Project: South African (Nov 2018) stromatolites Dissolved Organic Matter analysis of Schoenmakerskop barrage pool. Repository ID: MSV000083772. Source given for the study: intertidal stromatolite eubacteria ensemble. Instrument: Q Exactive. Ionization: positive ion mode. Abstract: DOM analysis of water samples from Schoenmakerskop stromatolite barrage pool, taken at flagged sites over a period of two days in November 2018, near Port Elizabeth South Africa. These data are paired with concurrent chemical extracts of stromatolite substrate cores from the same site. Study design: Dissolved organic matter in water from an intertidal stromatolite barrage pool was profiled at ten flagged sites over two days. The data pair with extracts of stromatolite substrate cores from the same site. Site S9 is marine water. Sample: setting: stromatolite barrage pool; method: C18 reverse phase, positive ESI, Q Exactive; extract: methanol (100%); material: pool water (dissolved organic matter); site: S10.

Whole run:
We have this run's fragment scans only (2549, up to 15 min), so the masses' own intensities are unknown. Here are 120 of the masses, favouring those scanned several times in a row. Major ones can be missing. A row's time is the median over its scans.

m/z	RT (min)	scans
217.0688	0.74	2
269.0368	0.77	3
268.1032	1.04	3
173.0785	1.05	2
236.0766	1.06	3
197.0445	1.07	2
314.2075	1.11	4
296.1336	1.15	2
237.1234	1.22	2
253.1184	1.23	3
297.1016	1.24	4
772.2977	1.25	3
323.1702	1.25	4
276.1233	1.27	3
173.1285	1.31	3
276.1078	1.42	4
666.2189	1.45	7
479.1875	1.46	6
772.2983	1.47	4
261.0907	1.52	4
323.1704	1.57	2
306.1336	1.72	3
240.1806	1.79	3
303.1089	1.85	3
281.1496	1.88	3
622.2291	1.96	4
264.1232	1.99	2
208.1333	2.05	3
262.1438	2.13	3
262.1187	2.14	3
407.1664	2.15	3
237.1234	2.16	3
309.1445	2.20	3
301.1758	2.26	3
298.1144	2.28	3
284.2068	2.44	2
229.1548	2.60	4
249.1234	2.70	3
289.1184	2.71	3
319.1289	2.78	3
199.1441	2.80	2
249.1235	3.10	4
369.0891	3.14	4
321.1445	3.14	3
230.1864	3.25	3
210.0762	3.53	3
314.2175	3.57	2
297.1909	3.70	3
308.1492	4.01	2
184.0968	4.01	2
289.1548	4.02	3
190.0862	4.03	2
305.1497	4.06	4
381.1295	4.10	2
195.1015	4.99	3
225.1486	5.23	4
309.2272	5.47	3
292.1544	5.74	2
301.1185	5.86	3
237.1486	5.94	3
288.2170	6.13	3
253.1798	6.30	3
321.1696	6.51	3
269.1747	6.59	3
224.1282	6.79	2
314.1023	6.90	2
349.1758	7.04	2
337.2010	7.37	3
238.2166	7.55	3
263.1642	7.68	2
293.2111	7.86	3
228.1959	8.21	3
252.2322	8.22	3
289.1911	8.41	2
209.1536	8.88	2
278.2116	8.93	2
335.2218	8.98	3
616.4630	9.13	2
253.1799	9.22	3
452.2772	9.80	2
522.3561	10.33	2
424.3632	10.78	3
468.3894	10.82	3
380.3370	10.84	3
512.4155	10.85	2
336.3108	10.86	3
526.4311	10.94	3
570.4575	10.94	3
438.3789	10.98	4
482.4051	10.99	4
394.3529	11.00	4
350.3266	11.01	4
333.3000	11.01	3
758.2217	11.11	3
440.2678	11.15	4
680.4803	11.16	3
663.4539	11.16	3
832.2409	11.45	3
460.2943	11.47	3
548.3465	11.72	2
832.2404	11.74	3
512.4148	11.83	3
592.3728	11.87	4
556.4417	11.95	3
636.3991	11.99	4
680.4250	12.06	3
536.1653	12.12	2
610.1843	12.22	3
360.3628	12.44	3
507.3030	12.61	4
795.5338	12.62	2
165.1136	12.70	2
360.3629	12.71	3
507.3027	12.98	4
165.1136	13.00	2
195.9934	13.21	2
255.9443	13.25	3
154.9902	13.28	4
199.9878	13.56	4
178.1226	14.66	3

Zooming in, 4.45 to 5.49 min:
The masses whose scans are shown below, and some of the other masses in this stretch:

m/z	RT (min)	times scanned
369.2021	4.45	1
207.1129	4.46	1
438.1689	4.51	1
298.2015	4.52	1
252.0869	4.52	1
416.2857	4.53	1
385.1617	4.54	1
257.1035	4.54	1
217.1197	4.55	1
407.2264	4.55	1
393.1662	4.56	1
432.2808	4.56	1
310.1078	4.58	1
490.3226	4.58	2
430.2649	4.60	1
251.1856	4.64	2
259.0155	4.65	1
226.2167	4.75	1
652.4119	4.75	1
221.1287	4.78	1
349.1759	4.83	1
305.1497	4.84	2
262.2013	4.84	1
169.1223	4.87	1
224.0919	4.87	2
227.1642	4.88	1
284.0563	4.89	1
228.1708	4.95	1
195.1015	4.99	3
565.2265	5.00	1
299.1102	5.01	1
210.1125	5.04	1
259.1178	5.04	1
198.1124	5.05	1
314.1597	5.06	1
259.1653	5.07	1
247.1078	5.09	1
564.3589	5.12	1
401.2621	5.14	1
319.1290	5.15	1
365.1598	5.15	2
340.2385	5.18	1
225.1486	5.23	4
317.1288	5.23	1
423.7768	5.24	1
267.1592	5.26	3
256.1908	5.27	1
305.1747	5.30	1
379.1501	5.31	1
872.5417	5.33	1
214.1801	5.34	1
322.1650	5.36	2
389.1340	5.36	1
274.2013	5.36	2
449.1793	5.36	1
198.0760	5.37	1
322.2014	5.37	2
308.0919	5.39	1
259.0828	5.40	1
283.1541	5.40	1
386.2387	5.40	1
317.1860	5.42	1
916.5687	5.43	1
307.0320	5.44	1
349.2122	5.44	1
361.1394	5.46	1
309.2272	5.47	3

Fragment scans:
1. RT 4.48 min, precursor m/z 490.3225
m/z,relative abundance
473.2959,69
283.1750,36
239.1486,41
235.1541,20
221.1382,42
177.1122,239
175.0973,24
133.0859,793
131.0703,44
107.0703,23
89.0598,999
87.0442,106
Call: Likely COCCOCCOCCOCCOCCOCCOCCOCCOCCOCCO (C21H44O11, [M+NH4]+). Estimated probability 0.72. Class: Organooxygen compounds.
Peak assignments: m/z 87.0442 C4H7O2+; m/z 89.0598 C4H9O2+; m/z 131.0703 C6H11O3+; m/z 133.0859 C6H13O3+; m/z 177.1122 C8H17O4+; m/z 221.1382 C10H21O5+; m/z 239.1486 C10H23O6+ (*OCCOCCOCCOCCOCCO); m/z 473.2959 C21H45O11+ (NH3 lost)
Ranked candidates for C21H44O11 [M+NH4]+: COCCOCCOCCOCCOCCOCCOCCOCCOCCOCCO (0.72); other (0.28)

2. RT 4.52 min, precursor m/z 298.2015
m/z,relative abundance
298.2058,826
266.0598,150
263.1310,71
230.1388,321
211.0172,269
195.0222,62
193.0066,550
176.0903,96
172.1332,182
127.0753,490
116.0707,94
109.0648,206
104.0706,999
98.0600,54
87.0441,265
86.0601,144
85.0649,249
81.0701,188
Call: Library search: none. No confident formula. Precursor loses C5H8 to 230.1388. By mass alone: 172.1332 C9H18NO2+, 127.0753 C7H11O2+, 116.0707 C5H10NO2+, 109.0648 C7H9O+, 104.0706 C4H10NO2+, 98.0600 C5H8NO+, 87.0441 C4H7O2+, 86.0601 C4H8NO+, 85.0649 C5H9O+, 81.0701 C6H9+.

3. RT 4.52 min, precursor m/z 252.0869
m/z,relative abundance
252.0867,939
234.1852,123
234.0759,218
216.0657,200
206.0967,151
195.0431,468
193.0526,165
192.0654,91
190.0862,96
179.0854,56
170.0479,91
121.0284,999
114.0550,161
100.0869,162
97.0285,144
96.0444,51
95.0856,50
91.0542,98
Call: Ion C12H14NO5+, likely [M+H]+ of C12H13NO5; structure open. Estimated probability 0.78.
Peak assignments: m/z 91.0542 C7H7+; m/z 95.0856 C7H11+; m/z 96.0444 C5H6NO+; m/z 97.0285 C5H5O2+; m/z 114.0550 C5H8NO2+; m/z 121.0284 C7H5O2+; m/z 190.0862 C11H12NO2+ (CH2O3 lost); m/z 192.0654 C10H10NO3+ (C2H4O2 lost); m/z 216.0657 C12H10NO3+ (2 H2O lost); m/z 234.0759 C12H12NO4+ (H2O lost); m/z 252.0867 C12H14NO5+ precursor
Ranked candidates for C12H13NO5 [M+H]+: O=C(O)CC(O)C1COC(c2ccccc2O)=N1 (in silico) (0.15); other (0.85)

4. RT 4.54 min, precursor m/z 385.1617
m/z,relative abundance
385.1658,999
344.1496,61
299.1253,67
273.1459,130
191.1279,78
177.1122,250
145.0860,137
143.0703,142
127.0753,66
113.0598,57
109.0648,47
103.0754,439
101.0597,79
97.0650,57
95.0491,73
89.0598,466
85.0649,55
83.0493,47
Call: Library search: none. No confident formula. By mass alone: 145.0860 C7H13O3+, 143.0703 C7H11O3+, 127.0753 C7H11O2+, 113.0598 C6H9O2+, 109.0648 C7H9O+, 103.0754 C5H11O2+, 101.0597 C5H9O2+, 97.0650 C6H9O+, 95.0491 C6H7O+, 89.0598 C4H9O2+, 85.0649 C5H9O+, 83.0493 C5H7O+. Possible markers: 89.0598 (polyethylene glycol unit).

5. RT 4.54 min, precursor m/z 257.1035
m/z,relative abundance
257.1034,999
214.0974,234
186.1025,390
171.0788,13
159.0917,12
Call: Likely Lumiflavin, Cc1cc2nc3c(O)nc(=O)nc-3n(C)c2cc1C (C13H12N4O2, [M+H]+). Estimated probability 0.82. Class: Pteridines and derivatives.
Peak assignments: m/z 186.1025 C11H12N3+ (C2HNO2 lost); m/z 214.0974 C12H12N3O+ (HNCO lost); m/z 257.1034 C13H13N4O2+ precursor
Ranked candidates for C13H12N4O2 [M+H]+: Lumiflavin, Cc1cc2nc3c(O)nc(=O)nc-3n(C)c2cc1C (0.82); other (0.18)

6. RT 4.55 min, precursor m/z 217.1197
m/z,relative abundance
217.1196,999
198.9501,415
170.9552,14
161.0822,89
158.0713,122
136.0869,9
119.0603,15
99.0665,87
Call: Composition C10H13N6+; not identified further.

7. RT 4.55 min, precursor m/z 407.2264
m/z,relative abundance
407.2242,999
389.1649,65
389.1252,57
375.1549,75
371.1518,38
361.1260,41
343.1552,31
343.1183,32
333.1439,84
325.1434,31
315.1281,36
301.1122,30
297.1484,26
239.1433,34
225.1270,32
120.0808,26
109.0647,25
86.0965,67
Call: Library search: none. No confident formula. By mass alone: 120.0808 C8H10N+, 109.0647 C7H9O+, 86.0965 C5H12N+. Possible markers: 120.0808 (phenylalanine immonium), 86.0965 (leucine or isoleucine immonium).

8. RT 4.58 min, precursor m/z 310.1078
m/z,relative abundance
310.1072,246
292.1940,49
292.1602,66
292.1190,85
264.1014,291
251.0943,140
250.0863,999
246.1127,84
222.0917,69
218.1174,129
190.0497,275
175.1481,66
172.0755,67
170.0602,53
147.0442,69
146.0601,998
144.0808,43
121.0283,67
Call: Composition C18H16NO4+; not identified further. Estimated probability 0.99.
Peak assignments: m/z 121.0283 C7H5O2+; m/z 144.0808 C10H10N+; m/z 146.0601 C9H8NO+; m/z 147.0442 C9H7O2+; m/z 170.0602 C11H8NO+; m/z 172.0755 C11H10NO+; m/z 190.0497 C10H8NO3+; m/z 222.0917 C15H12NO+ (C3H4O3 lost); m/z 250.0863 C16H12NO2+ (C2H4O2 lost); m/z 251.0943 C16H13NO2+•; m/z 264.1014 C17H14NO2+ (CH2O2 lost); m/z 310.1072 C18H16NO4+ precursor

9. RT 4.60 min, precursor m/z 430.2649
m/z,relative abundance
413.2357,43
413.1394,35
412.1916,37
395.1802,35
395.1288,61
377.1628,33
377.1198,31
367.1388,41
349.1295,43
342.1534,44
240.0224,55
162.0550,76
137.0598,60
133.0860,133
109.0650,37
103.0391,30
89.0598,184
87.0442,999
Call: Ion C18H40NO10+, likely [M+NH4]+ of C18H36O10; structure open. Estimated probability 0.96.
Peak assignments: m/z 87.0442 C4H7O2+; m/z 89.0598 C4H9O2+; m/z 133.0860 C6H13O3+; m/z 137.0598 C8H9O2+; m/z 162.0550 C9H8NO2+
Ranked candidates for C18H36O10 [M+NH4]+: CC(=O)OCCOCCOCCOCCOCCOCCOCCOCCO (in silico) (0.10); COC(=O)CCOCCOCCOCCOCCOCCOCCOCCO (0.03); OCCOCCOCCOCCOC=COCCOCCOCCOCCO (in silico) (0.03); other (0.84)

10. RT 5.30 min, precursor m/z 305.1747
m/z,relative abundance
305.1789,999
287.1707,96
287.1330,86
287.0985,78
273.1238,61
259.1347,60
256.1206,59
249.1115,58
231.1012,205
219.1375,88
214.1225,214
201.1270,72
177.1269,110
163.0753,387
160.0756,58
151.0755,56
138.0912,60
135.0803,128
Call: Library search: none. No confident formula. Precursor loses C4H8 to 249.1115. By mass alone: 151.0755 C9H11O2+, 138.0912 C8H12NO+, 135.0803 C9H11O+.

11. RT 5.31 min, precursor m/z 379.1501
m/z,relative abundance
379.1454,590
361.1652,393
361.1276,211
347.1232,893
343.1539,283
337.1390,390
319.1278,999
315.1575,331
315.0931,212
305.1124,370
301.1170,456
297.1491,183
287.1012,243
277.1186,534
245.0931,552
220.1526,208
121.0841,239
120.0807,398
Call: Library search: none. No confident formula. Precursor loses CH4O to 347.1232, C2H2O to 337.1390, C2H4O2 to 319.1278. By mass alone: 120.0807 C8H10N+. Possible markers: 120.0807 (phenylalanine immonium).

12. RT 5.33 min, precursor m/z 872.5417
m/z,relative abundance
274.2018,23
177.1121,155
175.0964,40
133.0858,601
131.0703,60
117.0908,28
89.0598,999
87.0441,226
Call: Likely OCCOCCOCCOCCOCCOCCOCCOCCOCCOCCOCCOCCOCCOCCOCCOCCOCCOCCOCCO (C38H78O20, [M+NH4]+). Estimated probability 0.73. Class: Organooxygen compounds.
Peak assignments: m/z 87.0441 C4H7O2+; m/z 89.0598 C4H9O2+ (*CCOCCO); m/z 131.0703 C6H11O3+; m/z 133.0858 C6H13O3+ (*CCOCCOCCO); m/z 175.0964 C8H15O4+; m/z 177.1121 C8H17O4+ (*CCOCCOCCOCCO)
Ranked candidates for C38H78O20 [M+NH4]+: OCCOCCOCCOCCOCCOCCOCCOCCOCCOCCOCCOCCOCCOCCOCCOCCOCCOCCOCCO (0.73); other (0.27)

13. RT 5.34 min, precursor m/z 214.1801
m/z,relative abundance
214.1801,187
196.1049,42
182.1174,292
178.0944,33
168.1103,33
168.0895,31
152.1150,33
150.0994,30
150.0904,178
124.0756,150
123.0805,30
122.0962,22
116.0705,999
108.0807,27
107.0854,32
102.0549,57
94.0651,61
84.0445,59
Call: [M+H]+ of C12H23NO2; best candidate, uncertain: 1-heptan-2-ylpyrrolidine-2-carboxylic acid, CCCCCC(C)N1CCCC1C(=O)O. Estimated probability 0.55.
Peak assignments: m/z 84.0445 C4H6NO+; m/z 94.0651 C6H8N+; m/z 102.0549 C4H8NO2+; m/z 116.0705 C5H10NO2+ (C7H14 lost); m/z 214.1801 C12H24NO2+ precursor
Ranked candidates for C12H23NO2 [M+H]+: 1-heptan-2-ylpyrrolidine-2-carboxylic acid, CCCCCC(C)N1CCCC1C(=O)O (0.55); other (0.45)

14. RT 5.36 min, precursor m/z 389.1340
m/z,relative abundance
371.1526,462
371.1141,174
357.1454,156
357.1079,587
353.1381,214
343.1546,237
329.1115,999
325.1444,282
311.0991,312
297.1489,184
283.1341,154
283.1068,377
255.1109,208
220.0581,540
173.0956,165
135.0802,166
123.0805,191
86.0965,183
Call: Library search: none. No confident formula. Precursor loses CH4O to 357.1079, C2H4O2 to 329.1115. By mass alone: 173.0956 C12H13O+, 135.0802 C9H11O+, 123.0805 C8H11O+, 86.0965 C5H12N+. Possible markers: 86.0965 (leucine or isoleucine immonium).

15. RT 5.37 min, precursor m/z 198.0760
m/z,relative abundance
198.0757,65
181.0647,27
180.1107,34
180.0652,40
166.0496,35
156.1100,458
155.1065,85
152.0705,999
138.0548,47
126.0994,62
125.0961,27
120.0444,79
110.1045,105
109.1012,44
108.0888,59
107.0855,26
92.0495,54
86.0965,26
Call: Ion C9H12NO4+, likely [M+H]+ of C9H11NO4; structure open. Estimated probability 0.82.
Peak assignments: m/z 92.0495 C6H6N+; m/z 120.0444 C7H6NO+ (C2H6O3 lost); m/z 138.0548 C7H8NO2+ (C2H4O2 lost); m/z 152.0705 C8H10NO2+ (CH2O2 lost); m/z 198.0757 C9H12NO4+ precursor

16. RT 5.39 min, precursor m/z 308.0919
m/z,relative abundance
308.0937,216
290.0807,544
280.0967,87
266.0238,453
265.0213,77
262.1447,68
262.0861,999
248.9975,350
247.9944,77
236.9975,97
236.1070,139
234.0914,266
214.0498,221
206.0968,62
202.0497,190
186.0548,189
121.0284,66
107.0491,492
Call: Ion C18H14NO4+, likely [M+H]+ of C18H13NO4; structure open. A better scan would help confirm this. Estimated probability 0.71.
Peak assignments: m/z 107.0491 C7H7O+; m/z 121.0284 C7H5O2+; m/z 186.0548 C11H8NO2+; m/z 202.0497 C11H8NO3+; m/z 206.0968 C15H12N+; m/z 214.0498 C12H8NO3+ (C6H6O lost); m/z 234.0914 C16H12NO+ (C2H2O3 lost); m/z 236.1070 C16H14NO+ (C2O3 lost); m/z 262.0861 C17H12NO2+ (CH2O2 lost); m/z 280.0967 C17H14NO3+ (CO lost); m/z 290.0807 C18H12NO3+ (H2O lost); m/z 308.0937 C18H14NO4+ precursor

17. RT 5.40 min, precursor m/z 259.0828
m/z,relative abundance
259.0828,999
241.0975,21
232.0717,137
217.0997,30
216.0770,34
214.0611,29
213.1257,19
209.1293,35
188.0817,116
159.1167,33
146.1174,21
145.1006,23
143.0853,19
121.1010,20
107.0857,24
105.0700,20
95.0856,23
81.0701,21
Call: Tentative composition C12H11N4O3+. A better scan would help confirm this.

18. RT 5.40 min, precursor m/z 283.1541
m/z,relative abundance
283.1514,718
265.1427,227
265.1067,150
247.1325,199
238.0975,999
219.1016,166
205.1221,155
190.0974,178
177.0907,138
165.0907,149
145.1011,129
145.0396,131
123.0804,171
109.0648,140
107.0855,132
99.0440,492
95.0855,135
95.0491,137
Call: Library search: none. No confident formula. Precursor loses H2O to 265.1427, 2 H2O to 247.1325. By mass alone: 145.1011 C11H13+, 123.0804 C8H11O+, 109.0648 C7H9O+, 107.0855 C8H11+, 99.0440 C5H7O2+, 95.0855 C7H11+, 95.0491 C6H7O+.

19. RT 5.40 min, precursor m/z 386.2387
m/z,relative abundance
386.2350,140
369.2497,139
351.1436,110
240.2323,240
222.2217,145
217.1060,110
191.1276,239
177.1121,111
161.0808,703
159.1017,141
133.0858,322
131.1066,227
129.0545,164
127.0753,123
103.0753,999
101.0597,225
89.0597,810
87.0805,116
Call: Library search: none. Ranked ion formulas (unconfirmed): C16H36NO9+ 0.72. Top candidate: [M+NH4]+ of C16H32O9. If C16H36NO9+: assigned product ions: 240.2323 C15H30NO+, 222.2217 C15H28N+, 191.1276 C9H19O4+, 177.1121 C8H17O4+, 161.0808 C7H13O4+, 159.1017 C8H15O3+, 133.0858 C6H13O3+, 131.1066 C7H15O2+, 129.0545 C6H9O3+, 127.0753 C7H11O2+, 103.0753 C5H11O2+, 101.0597 C5H9O2+, 89.0597 C4H9O2+, 87.0805 C5H11O+.

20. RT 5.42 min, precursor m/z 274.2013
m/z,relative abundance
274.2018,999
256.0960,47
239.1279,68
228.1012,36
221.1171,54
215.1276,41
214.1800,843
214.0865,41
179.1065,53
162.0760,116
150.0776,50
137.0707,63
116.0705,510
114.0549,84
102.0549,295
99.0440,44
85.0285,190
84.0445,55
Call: Ion C14H28NO4+, likely [M+H]+ of C14H27NO4; structure open. Estimated probability 0.82. Class: Carboxylic acids and derivatives.
Peak assignments: m/z 84.0445 C4H6NO+; m/z 85.0285 C4H5O2+; m/z 99.0440 C5H7O2+; m/z 102.0549 C4H8NO2+; m/z 114.0549 C5H8NO2+; m/z 116.0705 C5H10NO2+; m/z 162.0760 C6H12NO4+; m/z 179.1065 C11H15O2+; m/z 214.1800 C12H24NO2+ (C2H4O2 lost); m/z 215.1276 C11H19O4+ (C3H9N lost); m/z 274.2018 C14H28NO4+ precursor
Ranked candidates for C14H27NO4 [M+H]+: CCCCCC(CC)NC(C(=O)O)C(C)OC(C)=O (0.12); other (0.88)

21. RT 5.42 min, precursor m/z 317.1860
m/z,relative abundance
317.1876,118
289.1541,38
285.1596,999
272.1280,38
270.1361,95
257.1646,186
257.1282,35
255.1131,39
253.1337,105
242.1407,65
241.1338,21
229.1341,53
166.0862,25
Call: Tentatively Amquinate, CCCc1cc2c(O)c(C(=O)OC)cnc2cc1N(CC)CC or a related isomer (C18H24N2O3, [M+H]+). Estimated probability 0.52.
Peak assignments: m/z 229.1341 C14H17N2O+ (C4H8O2 lost); m/z 253.1337 C16H17N2O+; m/z 257.1646 C16H21N2O+ (C2H4O2 lost); m/z 285.1596 C17H21N2O2+ (CH4O lost); m/z 317.1876 C18H25N2O3+ precursor
Ranked candidates for C18H24N2O3 [M+H]+: Amquinate, CCCc1cc2c(O)c(C(=O)OC)cnc2cc1N(CC)CC (0.19); CCC1=C(C)C(=O)NC1=Cc1[nH]c(C)c(C)c1CCC(=O)OC (0.08); other (0.73)

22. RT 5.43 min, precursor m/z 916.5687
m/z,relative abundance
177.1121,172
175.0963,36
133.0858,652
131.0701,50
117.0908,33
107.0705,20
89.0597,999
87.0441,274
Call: Likely OCCOCCOCCOCCOCCOCCOCCOCCOCCOCCOCCOCCOCCOCCOCCOCCOCCOCCOCCOCCO (C40H82O21, [M+NH4]+). Estimated probability 0.77. Class: Organooxygen compounds.
Peak assignments: m/z 87.0441 C4H7O2+; m/z 89.0597 C4H9O2+ (*CCOCCO); m/z 131.0701 C6H11O3+; m/z 133.0858 C6H13O3+ (*CCOCCOCCO); m/z 177.1121 C8H17O4+ (*CCOCCOCCOCCO)
Ranked candidates for C40H82O21 [M+NH4]+: OCCOCCOCCOCCOCCOCCOCCOCCOCCOCCOCCOCCOCCOCCOCCOCCOCCOCCOCCOCCO (0.77); other (0.23)

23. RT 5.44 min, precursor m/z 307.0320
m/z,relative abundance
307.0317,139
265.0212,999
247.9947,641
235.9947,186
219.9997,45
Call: Tentative composition C12H11N4O2S2+. Estimated probability 0.54.
Peak assignments: m/z 219.9997 C9H6N3S2+ (C3H5NO2 lost); m/z 235.9947 C9H6N3OS2+ (C3H5NO lost); m/z 247.9947 C10H6N3OS2+ (C2H5NO lost); m/z 265.0212 C10H9N4OS2+ (C2H2O lost); m/z 307.0317 C12H11N4O2S2+ precursor

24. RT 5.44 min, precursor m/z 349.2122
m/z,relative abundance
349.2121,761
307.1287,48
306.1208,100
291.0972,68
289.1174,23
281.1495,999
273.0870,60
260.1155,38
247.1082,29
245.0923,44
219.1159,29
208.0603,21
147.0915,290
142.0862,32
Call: Composition C19H29N2O4+; not identified further. A better scan would help confirm this. Estimated probability 0.97.
Peak assignments: m/z 147.0915 C9H11N2+; m/z 281.1495 C14H21N2O4+ (C5H8 lost); m/z 349.2121 C19H29N2O4+ precursor

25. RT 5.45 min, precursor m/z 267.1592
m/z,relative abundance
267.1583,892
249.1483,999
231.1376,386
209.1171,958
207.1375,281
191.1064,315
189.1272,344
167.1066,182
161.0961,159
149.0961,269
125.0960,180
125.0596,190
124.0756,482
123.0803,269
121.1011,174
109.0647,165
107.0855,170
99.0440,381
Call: Ion C15H23O4+, likely [M+H]+ of C15H22O4; structure open. Estimated probability 0.78.
Peak assignments: m/z 99.0440 C5H7O2+; m/z 107.0855 C8H11+; m/z 109.0647 C7H9O+; m/z 123.0803 C8H11O+; m/z 125.0596 C7H9O2+; m/z 125.0960 C8H13O+; m/z 149.0961 C10H13O+; m/z 161.0961 C11H13O+; m/z 167.1066 C10H15O2+; m/z 189.1272 C13H17O+ (C2H6O3 lost); m/z 191.1064 C12H15O2+ (C3H8O2 lost); m/z 207.1375 C13H19O2+ (C2H4O2 lost); m/z 209.1171 C12H17O3+ (C3H6O lost); m/z 231.1376 C15H19O2+ (2 H2O lost); m/z 249.1483 C15H21O3+ (H2O lost); m/z 267.1583 C15H23O4+ precursor

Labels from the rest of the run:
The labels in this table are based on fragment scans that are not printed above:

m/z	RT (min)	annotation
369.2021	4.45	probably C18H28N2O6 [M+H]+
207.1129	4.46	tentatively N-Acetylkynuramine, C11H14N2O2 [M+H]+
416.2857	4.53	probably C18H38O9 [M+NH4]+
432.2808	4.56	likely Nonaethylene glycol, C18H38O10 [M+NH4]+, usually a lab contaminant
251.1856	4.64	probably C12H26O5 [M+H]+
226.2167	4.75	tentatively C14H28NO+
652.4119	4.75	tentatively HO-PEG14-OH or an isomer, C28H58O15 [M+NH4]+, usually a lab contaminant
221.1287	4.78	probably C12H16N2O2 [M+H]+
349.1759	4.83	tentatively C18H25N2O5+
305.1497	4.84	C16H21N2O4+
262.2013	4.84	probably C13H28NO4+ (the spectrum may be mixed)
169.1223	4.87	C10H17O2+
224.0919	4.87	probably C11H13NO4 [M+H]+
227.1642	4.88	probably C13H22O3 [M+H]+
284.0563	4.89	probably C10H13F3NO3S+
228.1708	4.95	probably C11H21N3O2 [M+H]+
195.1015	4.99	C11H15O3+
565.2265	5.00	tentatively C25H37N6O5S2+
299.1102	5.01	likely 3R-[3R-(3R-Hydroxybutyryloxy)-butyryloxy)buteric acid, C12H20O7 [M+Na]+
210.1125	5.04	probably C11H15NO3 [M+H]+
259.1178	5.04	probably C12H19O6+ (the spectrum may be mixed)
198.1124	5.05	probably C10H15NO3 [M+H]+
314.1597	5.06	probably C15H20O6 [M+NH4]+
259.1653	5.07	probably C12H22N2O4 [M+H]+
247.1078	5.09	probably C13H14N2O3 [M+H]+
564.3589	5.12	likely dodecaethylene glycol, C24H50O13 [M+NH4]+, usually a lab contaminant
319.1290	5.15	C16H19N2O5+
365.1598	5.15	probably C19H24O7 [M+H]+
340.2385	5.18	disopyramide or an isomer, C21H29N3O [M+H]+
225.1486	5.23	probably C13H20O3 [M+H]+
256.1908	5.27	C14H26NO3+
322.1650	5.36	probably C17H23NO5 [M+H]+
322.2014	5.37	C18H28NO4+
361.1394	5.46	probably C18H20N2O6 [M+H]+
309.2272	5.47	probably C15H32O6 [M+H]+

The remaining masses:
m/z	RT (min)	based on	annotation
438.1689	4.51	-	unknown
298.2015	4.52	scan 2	unknown
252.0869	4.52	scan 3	probably C12H13NO5 [M+H]+
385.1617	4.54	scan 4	unknown
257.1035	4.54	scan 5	likely Lumiflavin, C13H12N4O2 [M+H]+
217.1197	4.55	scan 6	probably C10H13N6+
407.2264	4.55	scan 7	unknown
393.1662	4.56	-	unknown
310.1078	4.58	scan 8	C18H16NO4+
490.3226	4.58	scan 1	likely COCCOCCOCCOCCOCCOCCOCCOCCOCCOCCO, C21H44O11 [M+NH4]+, usually a lab contaminant
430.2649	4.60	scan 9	probably C18H36O10 [M+NH4]+
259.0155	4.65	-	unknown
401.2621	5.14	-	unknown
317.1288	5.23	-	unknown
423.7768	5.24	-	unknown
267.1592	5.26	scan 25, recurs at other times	probably C15H22O4 [M+H]+ (perhaps background, or a peak's tail)
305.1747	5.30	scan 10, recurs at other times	unknown (perhaps background, or a peak's tail)
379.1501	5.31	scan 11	unknown
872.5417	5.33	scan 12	likely OCCOCCOCCOCCOCCOCCOCCOCCOCCOCCOCCOCCOCCOCCOCCOCCOCCOCCOCCO, C38H78O20 [M+NH4]+, usually a lab contaminant
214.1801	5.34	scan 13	tentatively 1-heptan-2-ylpyrrolidine-2-carboxylic acid, C12H23NO2 [M+H]+
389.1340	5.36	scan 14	unknown
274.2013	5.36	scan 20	probably C14H27NO4 [M+H]+
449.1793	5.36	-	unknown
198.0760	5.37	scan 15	probably C9H11NO4 [M+H]+
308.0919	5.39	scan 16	probably C18H13NO4 [M+H]+
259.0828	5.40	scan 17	tentatively C12H11N4O3+
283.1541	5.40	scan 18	unknown
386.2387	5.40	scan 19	unknown
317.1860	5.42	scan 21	tentatively Amquinate or an isomer, C18H24N2O3 [M+H]+
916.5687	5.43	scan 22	likely OCCOCCOCCOCCOCCOCCOCCOCCOCCOCCOCCOCCOCCOCCOCCOCCOCCOCCOCCOCCO, C40H82O21 [M+NH4]+, usually a lab contaminant
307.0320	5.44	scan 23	tentatively C12H11N4O2S2+
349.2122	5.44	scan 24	probably C19H29N2O4+